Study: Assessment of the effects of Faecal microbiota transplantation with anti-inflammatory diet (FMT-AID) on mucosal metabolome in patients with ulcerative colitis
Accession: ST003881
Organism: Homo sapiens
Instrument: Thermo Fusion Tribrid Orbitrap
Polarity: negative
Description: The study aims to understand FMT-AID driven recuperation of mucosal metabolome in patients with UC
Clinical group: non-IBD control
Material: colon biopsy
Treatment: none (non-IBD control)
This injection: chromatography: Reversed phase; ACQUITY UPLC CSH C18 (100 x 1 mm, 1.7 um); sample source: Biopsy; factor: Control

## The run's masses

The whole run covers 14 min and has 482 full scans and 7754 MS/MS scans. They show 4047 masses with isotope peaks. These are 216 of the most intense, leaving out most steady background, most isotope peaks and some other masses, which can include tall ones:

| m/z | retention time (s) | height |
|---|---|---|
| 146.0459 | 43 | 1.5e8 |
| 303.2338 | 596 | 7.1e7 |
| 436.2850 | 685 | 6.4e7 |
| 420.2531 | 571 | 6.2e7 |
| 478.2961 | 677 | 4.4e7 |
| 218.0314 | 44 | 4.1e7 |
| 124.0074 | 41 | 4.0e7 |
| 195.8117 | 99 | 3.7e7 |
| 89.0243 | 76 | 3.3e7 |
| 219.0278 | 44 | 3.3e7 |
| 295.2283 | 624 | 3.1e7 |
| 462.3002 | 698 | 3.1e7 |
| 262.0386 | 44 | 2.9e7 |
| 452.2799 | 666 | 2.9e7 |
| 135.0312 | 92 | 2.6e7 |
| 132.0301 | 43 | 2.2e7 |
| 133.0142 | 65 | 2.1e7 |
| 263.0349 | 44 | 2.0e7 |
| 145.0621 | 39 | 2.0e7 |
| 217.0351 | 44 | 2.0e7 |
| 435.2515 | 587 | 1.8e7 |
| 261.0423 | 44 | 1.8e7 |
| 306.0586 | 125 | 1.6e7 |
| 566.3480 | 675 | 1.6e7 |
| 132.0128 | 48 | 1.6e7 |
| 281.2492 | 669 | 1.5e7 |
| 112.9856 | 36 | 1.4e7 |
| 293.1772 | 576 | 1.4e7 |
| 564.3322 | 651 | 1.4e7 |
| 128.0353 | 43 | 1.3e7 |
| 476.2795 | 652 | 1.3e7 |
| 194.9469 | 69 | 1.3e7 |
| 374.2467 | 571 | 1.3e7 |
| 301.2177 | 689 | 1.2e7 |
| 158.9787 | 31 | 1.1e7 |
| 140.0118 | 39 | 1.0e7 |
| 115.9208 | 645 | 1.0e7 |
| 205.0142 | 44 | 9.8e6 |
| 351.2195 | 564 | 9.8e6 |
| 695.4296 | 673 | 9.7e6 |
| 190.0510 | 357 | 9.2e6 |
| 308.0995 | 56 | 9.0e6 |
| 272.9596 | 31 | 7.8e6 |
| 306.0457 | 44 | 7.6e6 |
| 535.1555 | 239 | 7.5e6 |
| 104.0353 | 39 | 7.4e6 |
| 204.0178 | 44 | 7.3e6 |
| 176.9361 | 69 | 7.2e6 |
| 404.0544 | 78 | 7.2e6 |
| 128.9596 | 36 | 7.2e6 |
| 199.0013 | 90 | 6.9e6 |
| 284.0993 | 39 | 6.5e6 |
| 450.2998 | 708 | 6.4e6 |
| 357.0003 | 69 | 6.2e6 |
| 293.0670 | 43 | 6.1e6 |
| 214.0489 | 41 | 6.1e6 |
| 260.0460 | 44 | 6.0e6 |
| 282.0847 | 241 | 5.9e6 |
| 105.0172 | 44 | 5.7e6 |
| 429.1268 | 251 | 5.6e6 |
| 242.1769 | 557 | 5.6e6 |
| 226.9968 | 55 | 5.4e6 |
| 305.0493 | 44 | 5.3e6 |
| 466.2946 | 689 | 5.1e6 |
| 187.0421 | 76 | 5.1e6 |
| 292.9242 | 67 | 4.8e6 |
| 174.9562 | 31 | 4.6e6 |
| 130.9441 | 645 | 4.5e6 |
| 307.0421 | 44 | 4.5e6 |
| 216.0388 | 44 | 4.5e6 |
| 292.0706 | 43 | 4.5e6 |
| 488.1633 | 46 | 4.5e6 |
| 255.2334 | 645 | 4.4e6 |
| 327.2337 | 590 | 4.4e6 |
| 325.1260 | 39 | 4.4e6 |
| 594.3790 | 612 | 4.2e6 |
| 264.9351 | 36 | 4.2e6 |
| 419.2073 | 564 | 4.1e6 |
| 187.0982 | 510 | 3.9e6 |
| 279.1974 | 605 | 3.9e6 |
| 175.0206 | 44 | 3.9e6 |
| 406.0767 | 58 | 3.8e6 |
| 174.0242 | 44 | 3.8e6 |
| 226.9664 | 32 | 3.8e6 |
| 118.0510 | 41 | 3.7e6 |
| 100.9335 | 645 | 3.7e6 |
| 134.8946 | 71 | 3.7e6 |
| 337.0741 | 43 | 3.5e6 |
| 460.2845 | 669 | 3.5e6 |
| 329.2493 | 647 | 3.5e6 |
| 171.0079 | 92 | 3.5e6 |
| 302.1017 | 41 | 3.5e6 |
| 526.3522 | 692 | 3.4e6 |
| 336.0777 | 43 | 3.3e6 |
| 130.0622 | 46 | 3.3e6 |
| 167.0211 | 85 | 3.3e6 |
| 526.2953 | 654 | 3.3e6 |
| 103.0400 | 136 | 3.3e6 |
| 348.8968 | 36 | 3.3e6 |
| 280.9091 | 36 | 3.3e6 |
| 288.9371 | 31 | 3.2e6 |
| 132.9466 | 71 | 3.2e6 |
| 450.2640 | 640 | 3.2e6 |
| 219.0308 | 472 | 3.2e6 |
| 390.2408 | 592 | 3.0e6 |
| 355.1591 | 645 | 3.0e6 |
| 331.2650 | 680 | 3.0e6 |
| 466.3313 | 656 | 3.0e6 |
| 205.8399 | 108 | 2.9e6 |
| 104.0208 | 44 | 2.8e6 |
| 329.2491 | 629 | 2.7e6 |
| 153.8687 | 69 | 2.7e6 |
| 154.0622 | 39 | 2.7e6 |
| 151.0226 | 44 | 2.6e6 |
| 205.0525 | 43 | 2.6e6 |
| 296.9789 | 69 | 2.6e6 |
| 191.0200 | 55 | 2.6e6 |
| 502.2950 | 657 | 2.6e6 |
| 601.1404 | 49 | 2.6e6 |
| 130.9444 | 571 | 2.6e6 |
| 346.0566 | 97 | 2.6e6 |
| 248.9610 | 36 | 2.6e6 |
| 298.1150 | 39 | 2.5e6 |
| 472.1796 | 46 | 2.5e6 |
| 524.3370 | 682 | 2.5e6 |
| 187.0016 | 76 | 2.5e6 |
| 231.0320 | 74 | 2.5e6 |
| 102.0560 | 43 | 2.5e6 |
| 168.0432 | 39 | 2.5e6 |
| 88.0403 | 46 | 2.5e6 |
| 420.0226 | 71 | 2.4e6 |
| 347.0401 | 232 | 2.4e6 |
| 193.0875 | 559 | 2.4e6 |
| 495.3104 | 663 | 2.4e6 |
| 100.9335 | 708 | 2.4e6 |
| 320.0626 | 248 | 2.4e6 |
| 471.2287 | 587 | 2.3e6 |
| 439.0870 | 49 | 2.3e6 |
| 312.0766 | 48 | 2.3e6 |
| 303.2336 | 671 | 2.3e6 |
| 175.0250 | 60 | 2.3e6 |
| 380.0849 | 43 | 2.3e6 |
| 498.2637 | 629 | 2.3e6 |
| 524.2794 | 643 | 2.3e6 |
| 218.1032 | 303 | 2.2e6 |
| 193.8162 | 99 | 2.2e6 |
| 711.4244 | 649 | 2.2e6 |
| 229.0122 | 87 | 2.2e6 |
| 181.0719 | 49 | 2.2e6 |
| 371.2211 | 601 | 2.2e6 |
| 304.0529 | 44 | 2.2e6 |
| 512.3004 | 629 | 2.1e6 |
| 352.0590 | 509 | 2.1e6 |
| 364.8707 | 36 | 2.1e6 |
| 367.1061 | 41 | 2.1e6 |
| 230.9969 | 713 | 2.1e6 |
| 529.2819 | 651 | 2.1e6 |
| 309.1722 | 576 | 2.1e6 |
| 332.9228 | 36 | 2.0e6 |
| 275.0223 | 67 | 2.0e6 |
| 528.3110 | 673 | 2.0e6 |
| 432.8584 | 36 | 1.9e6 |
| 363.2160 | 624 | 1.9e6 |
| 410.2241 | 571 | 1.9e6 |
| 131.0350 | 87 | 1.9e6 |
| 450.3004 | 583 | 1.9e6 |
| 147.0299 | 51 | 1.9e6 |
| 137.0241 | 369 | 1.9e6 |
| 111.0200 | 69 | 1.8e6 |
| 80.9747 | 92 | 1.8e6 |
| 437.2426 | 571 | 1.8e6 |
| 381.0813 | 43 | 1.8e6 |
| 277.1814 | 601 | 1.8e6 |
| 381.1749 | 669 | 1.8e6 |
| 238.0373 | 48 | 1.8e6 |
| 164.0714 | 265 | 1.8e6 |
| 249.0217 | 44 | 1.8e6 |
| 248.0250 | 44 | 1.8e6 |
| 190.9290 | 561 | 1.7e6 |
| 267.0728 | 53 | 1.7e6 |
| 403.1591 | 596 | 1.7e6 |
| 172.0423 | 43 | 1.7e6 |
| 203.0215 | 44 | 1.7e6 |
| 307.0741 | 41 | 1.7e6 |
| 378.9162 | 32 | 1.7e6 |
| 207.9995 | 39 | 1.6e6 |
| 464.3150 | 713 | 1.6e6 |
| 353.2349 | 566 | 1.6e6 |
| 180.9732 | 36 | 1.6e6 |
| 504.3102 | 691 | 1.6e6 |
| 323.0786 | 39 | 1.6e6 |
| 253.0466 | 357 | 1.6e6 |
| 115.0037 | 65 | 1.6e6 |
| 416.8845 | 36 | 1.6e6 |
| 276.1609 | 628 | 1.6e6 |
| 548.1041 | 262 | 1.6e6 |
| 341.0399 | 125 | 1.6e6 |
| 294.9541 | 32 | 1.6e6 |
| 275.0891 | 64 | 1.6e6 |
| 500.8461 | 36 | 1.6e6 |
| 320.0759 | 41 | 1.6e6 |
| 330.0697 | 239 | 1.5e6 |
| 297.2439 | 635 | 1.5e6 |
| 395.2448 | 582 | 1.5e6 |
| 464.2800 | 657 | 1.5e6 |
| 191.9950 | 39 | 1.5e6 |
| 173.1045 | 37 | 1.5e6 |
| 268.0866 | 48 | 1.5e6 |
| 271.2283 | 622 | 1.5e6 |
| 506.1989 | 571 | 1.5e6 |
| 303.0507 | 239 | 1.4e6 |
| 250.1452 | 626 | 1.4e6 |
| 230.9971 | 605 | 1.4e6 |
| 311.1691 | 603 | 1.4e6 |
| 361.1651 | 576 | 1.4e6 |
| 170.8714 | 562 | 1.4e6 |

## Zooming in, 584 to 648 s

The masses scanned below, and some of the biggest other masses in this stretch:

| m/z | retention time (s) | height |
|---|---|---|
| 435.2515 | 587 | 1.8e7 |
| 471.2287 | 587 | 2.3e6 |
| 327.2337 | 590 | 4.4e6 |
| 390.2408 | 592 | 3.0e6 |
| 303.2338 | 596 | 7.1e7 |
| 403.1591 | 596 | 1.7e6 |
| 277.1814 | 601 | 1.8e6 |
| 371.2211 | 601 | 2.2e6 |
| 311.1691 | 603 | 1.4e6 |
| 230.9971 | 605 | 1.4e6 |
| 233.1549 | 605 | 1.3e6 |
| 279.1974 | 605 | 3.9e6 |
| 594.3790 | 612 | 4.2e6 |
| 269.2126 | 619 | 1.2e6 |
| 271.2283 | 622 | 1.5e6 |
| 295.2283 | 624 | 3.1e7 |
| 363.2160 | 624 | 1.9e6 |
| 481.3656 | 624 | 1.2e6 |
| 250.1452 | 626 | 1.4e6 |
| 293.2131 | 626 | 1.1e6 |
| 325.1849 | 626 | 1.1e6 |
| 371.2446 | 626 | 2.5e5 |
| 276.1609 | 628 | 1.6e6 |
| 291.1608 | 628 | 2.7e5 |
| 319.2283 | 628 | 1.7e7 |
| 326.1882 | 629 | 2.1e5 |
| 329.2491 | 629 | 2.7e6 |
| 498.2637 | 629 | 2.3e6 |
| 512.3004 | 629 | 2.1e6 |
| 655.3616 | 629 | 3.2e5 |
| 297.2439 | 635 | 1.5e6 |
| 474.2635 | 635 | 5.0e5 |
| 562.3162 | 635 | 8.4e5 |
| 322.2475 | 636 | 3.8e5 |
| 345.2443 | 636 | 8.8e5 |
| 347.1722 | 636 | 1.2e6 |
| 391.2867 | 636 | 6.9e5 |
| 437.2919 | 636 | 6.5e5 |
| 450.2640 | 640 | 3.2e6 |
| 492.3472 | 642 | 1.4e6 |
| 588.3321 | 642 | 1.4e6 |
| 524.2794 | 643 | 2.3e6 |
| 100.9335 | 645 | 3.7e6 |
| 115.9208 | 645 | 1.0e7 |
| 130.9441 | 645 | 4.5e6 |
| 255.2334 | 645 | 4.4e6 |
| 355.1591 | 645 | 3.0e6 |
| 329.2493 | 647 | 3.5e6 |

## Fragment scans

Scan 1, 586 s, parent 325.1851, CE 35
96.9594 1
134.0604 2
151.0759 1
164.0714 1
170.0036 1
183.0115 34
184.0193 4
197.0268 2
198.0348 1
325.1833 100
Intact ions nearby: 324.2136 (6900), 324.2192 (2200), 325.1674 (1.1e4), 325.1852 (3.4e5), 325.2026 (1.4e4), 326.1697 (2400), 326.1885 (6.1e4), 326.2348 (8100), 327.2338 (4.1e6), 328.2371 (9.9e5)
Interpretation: [M-H]- of C18H30O3S; a weak lead is 4-dodecan-6-ylbenzenesulfonic acid, CCCCCCC(CCCCC)c1ccc(S(=O)(=O)O)cc1 or something close to it.
Fragment ions:
  183.0115 C8H7O3S-
  184.0193 C8H8O3S-•
  197.0268 C9H9O3S-
  325.1833 C18H29O3S- (precursor)

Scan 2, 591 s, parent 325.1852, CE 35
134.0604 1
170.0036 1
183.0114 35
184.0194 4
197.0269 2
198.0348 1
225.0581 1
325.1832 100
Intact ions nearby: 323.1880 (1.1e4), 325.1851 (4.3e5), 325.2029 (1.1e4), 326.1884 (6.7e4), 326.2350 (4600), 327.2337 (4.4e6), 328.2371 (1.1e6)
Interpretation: [M-H]- of C18H30O3S; a weak lead is 4-dodecan-6-ylbenzenesulfonic acid, CCCCCCC(CCCCC)c1ccc(S(=O)(=O)O)cc1 or something close to it. Class: Benzene and substituted derivatives.
Fragment ions:
  183.0114 C8H7O3S-
  184.0194 C8H8O3S-•
  197.0269 C9H9O3S-
  325.1832 C18H29O3S- (precursor)

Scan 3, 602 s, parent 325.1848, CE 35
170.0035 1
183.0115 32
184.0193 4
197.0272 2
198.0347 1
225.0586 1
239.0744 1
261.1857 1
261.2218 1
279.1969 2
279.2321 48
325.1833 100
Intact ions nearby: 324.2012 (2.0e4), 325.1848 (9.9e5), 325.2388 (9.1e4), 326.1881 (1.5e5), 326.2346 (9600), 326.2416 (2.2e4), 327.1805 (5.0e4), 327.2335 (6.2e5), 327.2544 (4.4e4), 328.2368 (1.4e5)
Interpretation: Likely formula C18H30O3S ([M-H]-, ion C18H29O3S-).

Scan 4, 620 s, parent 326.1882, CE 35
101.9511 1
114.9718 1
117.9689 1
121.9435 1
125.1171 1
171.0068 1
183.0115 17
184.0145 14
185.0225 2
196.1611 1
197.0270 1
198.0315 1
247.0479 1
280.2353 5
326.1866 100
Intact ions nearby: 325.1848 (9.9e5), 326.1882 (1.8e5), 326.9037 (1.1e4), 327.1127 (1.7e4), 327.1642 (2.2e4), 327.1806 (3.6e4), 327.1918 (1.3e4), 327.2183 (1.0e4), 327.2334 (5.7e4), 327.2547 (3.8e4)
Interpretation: Composition C18H29O3S-; not identified further. What was isolated is the M+1 isotope of that ion.

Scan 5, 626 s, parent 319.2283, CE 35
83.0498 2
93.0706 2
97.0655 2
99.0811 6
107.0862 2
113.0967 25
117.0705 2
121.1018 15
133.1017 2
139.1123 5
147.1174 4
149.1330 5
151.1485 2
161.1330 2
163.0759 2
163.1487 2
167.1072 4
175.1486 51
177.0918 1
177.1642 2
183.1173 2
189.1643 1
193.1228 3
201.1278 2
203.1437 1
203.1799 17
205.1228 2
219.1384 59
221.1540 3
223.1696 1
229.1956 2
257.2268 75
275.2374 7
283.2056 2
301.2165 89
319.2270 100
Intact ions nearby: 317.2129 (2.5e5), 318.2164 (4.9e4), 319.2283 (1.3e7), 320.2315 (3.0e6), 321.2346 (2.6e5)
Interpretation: C20H32O3, seen as [M-H]-: FA 20:4;O.
Fragment ions:
  107.0862 C8H11-
  113.0967 C7H13O-
  117.0705 C9H9-
  121.1018 C9H13-
  133.1017 C10H13-
  139.1123 C9H15O-
  147.1174 C11H15-
  149.1330 C11H17-
  151.1485 C11H19-
  161.1330 C12H17-
  163.0759 C10H11O2-
  163.1487 C12H19-
  167.1072 C10H15O2-
  175.1486 C13H19-
  177.0918 C11H13O2-
  177.1642 C13H21-
  189.1643 C14H21-
  193.1228 C12H17O2-
  201.1278 C14H17O-
  203.1799 C15H23-
  205.1228 C13H17O2-
  219.1384 C14H19O2-
  221.1540 C14H21O2- (loss of C6H10O)
  223.1696 C14H23O2- (loss of C6H8O)
  229.1956 C17H25- (loss of C3H6O3)
  257.2268 C19H29- (loss of CH2O3)
  275.2374 C19H31O- (loss of CO2)
  283.2056 C20H27O- (loss of 2 H2O)
  301.2165 C20H29O2- (loss of H2O)
  319.2270 C20H31O3- (precursor)

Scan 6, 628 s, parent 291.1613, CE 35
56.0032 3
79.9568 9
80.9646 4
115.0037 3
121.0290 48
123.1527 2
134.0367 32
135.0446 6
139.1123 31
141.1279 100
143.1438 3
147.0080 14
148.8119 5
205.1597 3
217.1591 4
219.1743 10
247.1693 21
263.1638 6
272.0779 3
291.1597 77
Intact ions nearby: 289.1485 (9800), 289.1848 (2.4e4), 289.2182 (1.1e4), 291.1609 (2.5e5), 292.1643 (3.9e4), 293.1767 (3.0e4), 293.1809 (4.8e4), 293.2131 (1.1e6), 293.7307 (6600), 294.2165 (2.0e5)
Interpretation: Composition C17H23O4-; not identified further. Class: Benzene and substituted derivatives.
Fragment ions:
  121.0290 C7H5O2-
  134.0367 C8H6O2-•
  135.0446 C8H7O2-
  139.1123 C9H15O-
  141.1279 C9H17O-
  219.1743 C15H23O- (loss of C2O3)
  247.1693 C16H23O2- (loss of CO2)
  263.1638 C16H23O3- (loss of CO)
  291.1597 C17H23O4- (precursor)

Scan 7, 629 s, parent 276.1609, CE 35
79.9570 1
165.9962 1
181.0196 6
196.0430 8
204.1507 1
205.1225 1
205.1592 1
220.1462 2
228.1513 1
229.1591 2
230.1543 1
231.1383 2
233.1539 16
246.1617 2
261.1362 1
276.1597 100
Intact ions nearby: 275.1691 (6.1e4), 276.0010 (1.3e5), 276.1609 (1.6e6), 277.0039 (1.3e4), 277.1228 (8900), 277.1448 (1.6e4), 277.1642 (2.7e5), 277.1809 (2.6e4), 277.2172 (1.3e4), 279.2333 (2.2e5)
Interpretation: Composition C16H22NO3-; not identified further.
Fragment ions:
  205.1225 C13H17O2- (loss of C3H5NO)
  220.1462 C14H20O2-•
  230.1543 C15H20NO- (loss of CH2O2)
  231.1383 C15H19O2- (loss of CH3NO)
  233.1539 C15H21O2- (loss of HNCO)
  276.1597 C16H22NO3- (precursor)

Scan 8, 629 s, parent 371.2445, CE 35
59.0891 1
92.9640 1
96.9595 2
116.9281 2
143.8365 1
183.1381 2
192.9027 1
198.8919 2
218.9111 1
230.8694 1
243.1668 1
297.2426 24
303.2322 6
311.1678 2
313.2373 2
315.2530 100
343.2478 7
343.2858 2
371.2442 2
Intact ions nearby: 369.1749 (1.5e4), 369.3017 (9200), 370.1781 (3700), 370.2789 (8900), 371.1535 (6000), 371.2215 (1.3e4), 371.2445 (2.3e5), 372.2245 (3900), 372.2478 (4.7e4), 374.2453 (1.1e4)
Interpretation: Likely formula C20H36O6 ([M-H]-, ion C20H35O6-).
Fragment ions:
  297.2426 C18H33O3- (loss of C2H2O3)
  315.2530 C18H35O4- (loss of C2O2)
  343.2478 C19H35O5- (loss of CO)
  371.2442 C20H35O6- (precursor)

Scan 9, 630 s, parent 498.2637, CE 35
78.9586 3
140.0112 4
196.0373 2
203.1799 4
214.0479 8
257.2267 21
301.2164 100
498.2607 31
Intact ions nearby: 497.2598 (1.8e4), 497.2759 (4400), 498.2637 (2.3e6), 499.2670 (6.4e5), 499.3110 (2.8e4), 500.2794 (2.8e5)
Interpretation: Lipid: LPE 20:5 (C25H42NO7P, [M-H]-).
Fragment ions:
  203.1799 C15H23-
  214.0479 C5H13NO6P-
  257.2267 C19H29-
  301.2164 C20H29O2-
  498.2607 C25H41NO7P- (precursor)

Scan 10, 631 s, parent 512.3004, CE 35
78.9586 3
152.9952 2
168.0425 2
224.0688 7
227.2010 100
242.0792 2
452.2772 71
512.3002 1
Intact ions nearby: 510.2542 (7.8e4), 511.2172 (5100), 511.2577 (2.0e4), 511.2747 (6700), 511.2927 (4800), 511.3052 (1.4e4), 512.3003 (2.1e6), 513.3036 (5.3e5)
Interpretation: lysophosphatidylcholine; LPC 14:0; C22H46NO7P; [M+HCOO]-.
Fragment ions:
  224.0688 C7H15NO5P-
  227.2010 C14H27O2-
  452.2772 C21H43NO7P- (loss of C2H4O2)
  512.3002 C23H47NO9P- (precursor)

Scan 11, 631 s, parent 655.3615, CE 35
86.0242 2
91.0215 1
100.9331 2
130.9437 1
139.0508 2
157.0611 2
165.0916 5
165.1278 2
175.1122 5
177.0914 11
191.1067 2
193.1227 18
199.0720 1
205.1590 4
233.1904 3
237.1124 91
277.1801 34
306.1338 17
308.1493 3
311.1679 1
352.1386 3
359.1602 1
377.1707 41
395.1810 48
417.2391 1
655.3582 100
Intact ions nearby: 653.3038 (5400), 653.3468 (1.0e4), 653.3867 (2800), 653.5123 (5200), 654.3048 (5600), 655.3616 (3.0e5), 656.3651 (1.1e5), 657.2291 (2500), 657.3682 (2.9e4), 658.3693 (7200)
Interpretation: Composition C36H51N2O9-; not identified further.
Fragment ions:
  165.0916 C10H13O2-
  175.1122 C12H15O-
  177.0914 C11H13O2-
  193.1227 C12H17O2-
  205.1590 C14H21O-
  237.1124 C13H17O4-
  277.1801 C17H25O3-
  306.1338 C16H20NO5-
  377.1707 C19H25N2O6-
  395.1810 C19H27N2O7-
  655.3582 C36H51N2O9- (precursor)

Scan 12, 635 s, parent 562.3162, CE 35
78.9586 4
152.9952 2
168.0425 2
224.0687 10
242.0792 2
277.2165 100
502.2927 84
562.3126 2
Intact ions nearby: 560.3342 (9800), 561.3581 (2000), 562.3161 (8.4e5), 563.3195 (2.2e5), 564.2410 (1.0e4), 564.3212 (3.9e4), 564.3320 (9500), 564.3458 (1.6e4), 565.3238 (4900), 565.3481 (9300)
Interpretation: [M+HCOO]- of LPC 18:3, C26H48NO7P (rule-based lipid annotation).
Fragment ions:
  224.0687 C7H15NO5P-
  277.2165 C18H29O2-
  502.2927 C25H45NO7P- (loss of C2H4O2)
  562.3126 C27H49NO9P- (precursor)

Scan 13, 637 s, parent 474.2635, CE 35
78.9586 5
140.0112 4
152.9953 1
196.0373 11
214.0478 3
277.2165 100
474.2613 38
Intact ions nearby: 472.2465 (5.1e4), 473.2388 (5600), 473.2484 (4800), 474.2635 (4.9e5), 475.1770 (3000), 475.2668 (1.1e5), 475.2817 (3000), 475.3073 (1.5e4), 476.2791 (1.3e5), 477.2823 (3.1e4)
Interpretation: [M-H]- of LPE 18:3, C23H42NO7P (rule-based lipid annotation). Double-bond position and branching are not determined.
Fragment ions:
  78.9586 O3P-
  196.0373 C5H11NO5P-
  277.2165 C18H29O2-
  474.2613 C23H41NO7P- (precursor)

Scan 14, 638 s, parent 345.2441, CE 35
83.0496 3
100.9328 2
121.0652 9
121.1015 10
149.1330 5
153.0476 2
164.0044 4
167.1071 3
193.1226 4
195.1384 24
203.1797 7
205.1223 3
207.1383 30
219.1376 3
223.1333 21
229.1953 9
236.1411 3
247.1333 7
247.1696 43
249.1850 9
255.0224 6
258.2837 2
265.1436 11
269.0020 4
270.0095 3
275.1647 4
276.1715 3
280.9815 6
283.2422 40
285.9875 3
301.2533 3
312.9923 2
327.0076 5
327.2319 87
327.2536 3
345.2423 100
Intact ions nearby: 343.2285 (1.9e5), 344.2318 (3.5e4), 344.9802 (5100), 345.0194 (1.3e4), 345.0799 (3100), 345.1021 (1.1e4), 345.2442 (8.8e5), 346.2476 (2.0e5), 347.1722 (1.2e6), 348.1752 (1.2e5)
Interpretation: [M-H]- of FA 22:5;O, C22H34O3.
Fragment ions:
  121.0652 C8H9O-
  121.1015 C9H13-
  149.1330 C11H17-
  193.1226 C12H17O2-
  195.1384 C12H19O2-
  203.1797 C15H23-
  207.1383 C13H19O2-
  223.1333 C13H19O3-
  229.1953 C17H25-
  247.1333 C15H19O3- (loss of C7H14)
  247.1696 C16H23O2- (loss of C6H10O)
  249.1850 C16H25O2- (loss of C6H8O)
  275.1647 C17H23O3- (loss of C5H10)
  283.2422 C21H31- (loss of CH2O3)
  327.2319 C22H31O2- (loss of H2O)
  345.2423 C22H33O3- (precursor)

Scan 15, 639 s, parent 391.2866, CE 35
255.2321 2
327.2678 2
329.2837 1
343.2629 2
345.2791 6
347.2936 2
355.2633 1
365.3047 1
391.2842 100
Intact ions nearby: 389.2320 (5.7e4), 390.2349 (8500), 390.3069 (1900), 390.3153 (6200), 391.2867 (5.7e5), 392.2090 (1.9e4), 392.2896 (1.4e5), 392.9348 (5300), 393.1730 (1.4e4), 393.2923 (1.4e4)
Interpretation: Neutral formula C24H40O4 ([M-H]-); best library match Deoxycholic acid, SMILES CC(CCC(=O)O)C1CCC2C3CCC4CC(O)CCC4(C)C3CC(O)C12C.
Fragment ions:
  327.2678 C23H35O- (loss of CH2O2 + H2O)
  329.2837 C23H37O- (loss of CH2O3)
  343.2629 C23H35O2- (loss of CH4O2)
  345.2791 C23H37O2- (loss of CH2O2)
  347.2936 C23H39O2- (loss of CO2)
  355.2633 C24H35O2- (loss of 2 H2O)
  391.2842 C24H39O4- (precursor)

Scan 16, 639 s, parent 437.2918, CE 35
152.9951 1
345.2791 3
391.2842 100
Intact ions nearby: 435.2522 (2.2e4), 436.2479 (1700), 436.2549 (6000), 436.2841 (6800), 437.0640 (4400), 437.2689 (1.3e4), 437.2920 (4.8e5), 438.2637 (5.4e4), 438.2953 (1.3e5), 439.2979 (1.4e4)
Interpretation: Comes out with scan 15, and the two masses fit one molecule, C24H40O4, as [M-H]- there and [M+HCOO]- here. The ion is then C25H41O6-.
Fragment ions:
  391.2842 C24H39O4- (loss of CH2O2)

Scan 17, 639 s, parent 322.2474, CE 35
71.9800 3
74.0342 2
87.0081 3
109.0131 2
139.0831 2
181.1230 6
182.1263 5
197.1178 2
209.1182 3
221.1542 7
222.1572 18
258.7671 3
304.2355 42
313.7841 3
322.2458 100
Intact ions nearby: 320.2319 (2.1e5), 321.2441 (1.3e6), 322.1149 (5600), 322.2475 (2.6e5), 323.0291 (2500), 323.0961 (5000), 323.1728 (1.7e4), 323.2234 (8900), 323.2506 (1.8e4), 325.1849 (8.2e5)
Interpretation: Composition C20H33O3-; not identified further. What was isolated is the M+1 isotope of that ion.

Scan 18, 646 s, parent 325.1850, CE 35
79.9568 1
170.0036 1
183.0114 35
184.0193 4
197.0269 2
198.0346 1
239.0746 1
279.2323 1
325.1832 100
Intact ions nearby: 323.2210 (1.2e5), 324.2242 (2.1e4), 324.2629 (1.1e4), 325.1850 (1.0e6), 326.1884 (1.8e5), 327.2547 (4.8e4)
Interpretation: [M-H]- of C18H30O3S; a weak lead is 4-dodecan-6-ylbenzenesulfonic acid, CCCCCCC(CCCCC)c1ccc(S(=O)(=O)O)cc1 or something close to it. Class: Benzene and substituted derivatives.
Fragment ions:
  183.0114 C8H7O3S-
  184.0193 C8H8O3S-•
  197.0269 C9H9O3S-
  325.1832 C18H29O3S- (precursor)

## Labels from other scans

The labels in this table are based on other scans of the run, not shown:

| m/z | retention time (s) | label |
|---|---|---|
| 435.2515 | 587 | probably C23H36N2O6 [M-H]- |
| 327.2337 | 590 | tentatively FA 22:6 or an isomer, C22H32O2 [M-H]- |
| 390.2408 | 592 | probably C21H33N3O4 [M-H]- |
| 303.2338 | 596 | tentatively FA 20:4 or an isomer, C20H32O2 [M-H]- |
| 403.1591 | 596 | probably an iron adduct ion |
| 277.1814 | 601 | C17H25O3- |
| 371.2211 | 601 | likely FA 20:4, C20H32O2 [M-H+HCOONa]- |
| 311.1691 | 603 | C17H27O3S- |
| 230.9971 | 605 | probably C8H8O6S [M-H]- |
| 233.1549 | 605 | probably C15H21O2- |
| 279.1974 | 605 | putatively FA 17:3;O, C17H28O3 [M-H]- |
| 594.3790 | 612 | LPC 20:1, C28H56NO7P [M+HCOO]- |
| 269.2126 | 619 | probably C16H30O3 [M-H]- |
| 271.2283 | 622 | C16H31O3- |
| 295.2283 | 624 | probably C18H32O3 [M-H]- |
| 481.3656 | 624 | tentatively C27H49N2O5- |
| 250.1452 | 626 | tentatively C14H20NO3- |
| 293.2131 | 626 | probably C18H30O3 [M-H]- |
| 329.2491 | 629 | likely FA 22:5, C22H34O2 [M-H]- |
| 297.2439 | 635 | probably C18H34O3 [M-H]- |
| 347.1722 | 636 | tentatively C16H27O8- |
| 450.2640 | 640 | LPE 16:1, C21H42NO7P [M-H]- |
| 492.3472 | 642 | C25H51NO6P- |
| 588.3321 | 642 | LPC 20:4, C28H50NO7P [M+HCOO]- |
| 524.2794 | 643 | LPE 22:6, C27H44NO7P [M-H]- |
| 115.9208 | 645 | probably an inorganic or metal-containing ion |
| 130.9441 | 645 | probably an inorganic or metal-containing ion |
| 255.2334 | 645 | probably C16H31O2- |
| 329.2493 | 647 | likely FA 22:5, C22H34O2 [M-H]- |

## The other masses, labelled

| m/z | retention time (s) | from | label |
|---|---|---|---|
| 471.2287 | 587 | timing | probably [M+Cl]- of the molecule that gives 435.2515 (C23H36N2O6) |
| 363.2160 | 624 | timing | probably [M-H+HCOONa]- of the molecule that gives 295.2283 (C18H32O3) |
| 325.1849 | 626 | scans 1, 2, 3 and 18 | tentatively 4-dodecan-6-ylbenzenesulfonic acid or an isomer, C18H30O3S [M-H]-, usually a lab contaminant |
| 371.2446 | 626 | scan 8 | probably C20H36O6 [M-H]- |
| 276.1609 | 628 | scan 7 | C16H22NO3- |
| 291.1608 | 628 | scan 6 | C17H23O4- |
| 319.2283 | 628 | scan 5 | putatively FA 20:4;O, C20H32O3 [M-H]- |
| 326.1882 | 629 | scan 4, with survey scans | probably an isotope peak of 325.1849 |
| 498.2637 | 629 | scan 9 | LPE 20:5, C25H42NO7P [M-H]- |
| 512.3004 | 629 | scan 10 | LPC 14:0, C22H46NO7P [M+HCOO]- |
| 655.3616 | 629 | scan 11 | C36H51N2O9- |
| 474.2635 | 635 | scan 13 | LPE 18:3, C23H42NO7P [M-H]- |
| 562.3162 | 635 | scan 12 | LPC 18:3, C26H48NO7P [M+HCOO]- |
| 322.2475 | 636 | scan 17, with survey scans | probably an isotope peak of 321.2441 |
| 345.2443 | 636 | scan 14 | FA 22:5;O, C22H34O3 [M-H]- |
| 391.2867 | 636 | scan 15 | putatively Deoxycholic acid, C24H40O4 [M-H]- |
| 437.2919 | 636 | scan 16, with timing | probably [M+HCOO]- of the molecule that gives 391.2867 (putatively Deoxycholic acid) |
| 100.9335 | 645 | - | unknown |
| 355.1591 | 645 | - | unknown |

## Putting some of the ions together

- At 587 s, 2 masses probably come from one molecule, C23H36N2O6: 435.2515 [M-H]- and 471.2287 [M+Cl]-.
- At 624 s, 2 masses probably come from one molecule, C18H32O3: 295.2283 [M-H]- and 363.2160 [M-H+HCOONa]-.
- At 636 s, 2 masses probably come from one molecule, putatively Deoxycholic acid (C24H40O4): 391.2867 [M-H]- and 437.2919 [M+HCOO]-.